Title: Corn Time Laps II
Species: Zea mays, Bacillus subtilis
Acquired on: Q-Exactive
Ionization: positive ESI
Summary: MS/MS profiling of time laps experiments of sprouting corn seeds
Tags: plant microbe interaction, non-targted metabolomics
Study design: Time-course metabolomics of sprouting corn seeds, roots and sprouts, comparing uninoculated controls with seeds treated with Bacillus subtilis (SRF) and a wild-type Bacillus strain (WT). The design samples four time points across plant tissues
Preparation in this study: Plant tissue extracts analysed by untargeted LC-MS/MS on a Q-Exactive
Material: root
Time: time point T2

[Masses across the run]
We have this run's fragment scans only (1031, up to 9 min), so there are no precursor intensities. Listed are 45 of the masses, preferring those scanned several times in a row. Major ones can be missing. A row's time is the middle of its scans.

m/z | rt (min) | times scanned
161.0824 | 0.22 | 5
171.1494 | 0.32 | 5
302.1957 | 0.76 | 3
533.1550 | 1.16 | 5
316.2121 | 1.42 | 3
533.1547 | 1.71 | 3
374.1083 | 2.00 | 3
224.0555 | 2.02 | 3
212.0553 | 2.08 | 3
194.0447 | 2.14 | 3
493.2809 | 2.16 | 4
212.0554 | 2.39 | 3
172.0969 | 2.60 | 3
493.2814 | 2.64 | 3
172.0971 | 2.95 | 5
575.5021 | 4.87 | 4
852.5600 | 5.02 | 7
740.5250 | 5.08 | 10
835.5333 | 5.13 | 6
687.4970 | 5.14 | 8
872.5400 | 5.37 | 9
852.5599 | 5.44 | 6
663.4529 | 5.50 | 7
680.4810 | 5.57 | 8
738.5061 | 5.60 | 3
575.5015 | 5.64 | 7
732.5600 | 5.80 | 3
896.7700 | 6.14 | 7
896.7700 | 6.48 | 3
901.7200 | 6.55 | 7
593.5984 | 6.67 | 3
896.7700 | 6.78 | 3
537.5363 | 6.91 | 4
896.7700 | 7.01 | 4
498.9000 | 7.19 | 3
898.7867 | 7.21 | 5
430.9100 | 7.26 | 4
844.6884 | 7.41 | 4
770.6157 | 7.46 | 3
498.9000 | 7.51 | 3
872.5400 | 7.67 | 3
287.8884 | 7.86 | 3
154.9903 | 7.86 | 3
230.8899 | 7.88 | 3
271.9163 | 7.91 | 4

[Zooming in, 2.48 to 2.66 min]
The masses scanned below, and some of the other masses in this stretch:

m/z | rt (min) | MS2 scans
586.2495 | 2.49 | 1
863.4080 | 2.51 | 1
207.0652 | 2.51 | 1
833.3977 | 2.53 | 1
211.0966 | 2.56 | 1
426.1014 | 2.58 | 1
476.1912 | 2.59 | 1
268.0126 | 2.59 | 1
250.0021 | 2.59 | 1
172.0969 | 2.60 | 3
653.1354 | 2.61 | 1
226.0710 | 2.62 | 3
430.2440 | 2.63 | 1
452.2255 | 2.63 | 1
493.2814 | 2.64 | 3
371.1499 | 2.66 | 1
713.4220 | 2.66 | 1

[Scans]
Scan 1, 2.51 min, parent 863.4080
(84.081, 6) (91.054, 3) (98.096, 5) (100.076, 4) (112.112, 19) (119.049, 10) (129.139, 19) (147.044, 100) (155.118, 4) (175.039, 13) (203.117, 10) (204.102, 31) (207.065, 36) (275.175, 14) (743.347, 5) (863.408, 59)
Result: Small ions: 129.139 C7H17N2+, 112.112 C7H14N+, 98.096 C6H12N+, 84.081 C5H10N+.

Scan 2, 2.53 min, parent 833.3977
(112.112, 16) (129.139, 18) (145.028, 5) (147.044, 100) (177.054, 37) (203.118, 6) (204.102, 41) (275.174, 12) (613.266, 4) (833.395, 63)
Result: Small ions: 129.139 C7H17N2+, 112.112 C7H14N+.

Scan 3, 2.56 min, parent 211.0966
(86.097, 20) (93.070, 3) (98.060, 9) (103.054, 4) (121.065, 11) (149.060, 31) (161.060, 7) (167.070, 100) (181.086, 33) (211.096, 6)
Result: Mass differences fit CH2O to 181.086.

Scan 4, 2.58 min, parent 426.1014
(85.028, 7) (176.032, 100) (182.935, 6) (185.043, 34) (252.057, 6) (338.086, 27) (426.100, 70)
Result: Fragments: 185.043 C6H10NaO5+, 176.032 C7H7NNaO3+, 85.028 C4H5O2+. Ion C16H21NNaO11+, likely [M+Na]+ of C16H21NO11; structure open.

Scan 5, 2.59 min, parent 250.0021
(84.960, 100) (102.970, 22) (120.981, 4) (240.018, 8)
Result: Likely inorganic or metal-containing ion.

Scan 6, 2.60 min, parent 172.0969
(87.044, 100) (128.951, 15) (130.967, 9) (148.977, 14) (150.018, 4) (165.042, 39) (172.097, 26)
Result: Ion formula probably C8H14NO3+. May be an in-source fragment.

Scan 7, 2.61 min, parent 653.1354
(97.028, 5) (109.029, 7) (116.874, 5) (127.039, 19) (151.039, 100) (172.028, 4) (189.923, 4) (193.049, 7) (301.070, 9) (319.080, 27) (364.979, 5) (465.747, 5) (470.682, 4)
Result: Ion formula probably C28H29O18+.

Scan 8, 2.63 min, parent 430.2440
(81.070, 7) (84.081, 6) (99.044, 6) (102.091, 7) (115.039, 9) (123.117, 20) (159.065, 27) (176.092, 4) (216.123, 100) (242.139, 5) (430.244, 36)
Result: [M+H]+ of C21H35NO8, probably COC(=O)CCC(=O)OCCN1C(C)(C)CC(OC(=O)CCC(=O)OC)CC1(C)C. Likely class: Carboxylic acids and derivatives.
Structure candidates for C21H35NO8 [M+H]+, most likely first:
  COC(=O)CCC(=O)OCCN1C(C)(C)CC(OC(=O)CCC(=O)OC)CC1(C)C: 0.78
  other: 0.22

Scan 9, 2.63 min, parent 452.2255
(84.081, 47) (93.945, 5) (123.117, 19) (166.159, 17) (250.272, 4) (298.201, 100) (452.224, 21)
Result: Appears at about the same time as scan 8, and together they fit one molecule, C21H35NO8, as [M+H]+ there and [M+Na]+ here. [M+Na]+ of C21H35NO8; best candidate, uncertain: COC(=O)CCC(=O)OCCN1C(C)(C)CC(OC(=O)CCC(=O)OC)CC1(C)C.
Structure candidates for C21H35NO8 [M+Na]+, most likely first:
  COC(=O)CCC(=O)OCCN1C(C)(C)CC(OC(=O)CCC(=O)OC)CC1(C)C: 0.52
  other: 0.48

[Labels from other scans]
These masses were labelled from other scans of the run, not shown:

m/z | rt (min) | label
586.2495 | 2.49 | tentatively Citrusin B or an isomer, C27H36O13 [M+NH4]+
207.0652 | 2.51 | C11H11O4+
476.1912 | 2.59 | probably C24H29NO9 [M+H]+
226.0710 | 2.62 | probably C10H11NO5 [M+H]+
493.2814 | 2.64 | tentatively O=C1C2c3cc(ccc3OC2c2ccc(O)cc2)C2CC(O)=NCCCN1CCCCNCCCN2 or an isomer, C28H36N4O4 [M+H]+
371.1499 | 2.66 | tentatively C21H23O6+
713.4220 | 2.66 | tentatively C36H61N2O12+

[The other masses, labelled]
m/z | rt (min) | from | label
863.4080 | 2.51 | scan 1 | unassigned
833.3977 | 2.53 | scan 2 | unassigned
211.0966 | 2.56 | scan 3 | unassigned
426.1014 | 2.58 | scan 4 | probably C16H21NO11 [M+Na]+
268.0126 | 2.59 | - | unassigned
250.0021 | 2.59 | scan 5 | probably an inorganic or metal-containing ion
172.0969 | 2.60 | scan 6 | tentatively C8H14NO3+
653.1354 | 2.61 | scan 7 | tentatively C28H29O18+
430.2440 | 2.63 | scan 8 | likely COC(=O)CCC(=O)OCCN1C(C)(C)CC(OC(=O)CCC(=O)OC)CC1(C)C, C21H35NO8 [M+H]+, usually a lab contaminant
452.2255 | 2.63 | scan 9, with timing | probably [M+Na]+ of the molecule that gives 430.2440 (C21H35NO8), usually a lab contaminant

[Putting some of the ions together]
- At 2.63 min, 2 masses probably come from one molecule, likely COC(=O)CCC(=O)OCCN1C(C)(C)CC(OC(=O)CCC(=O)OC)CC1(C)C (C21H35NO8), usually a lab contaminant: 430.2440 [M+H]+ and 452.2255 [M+Na]+.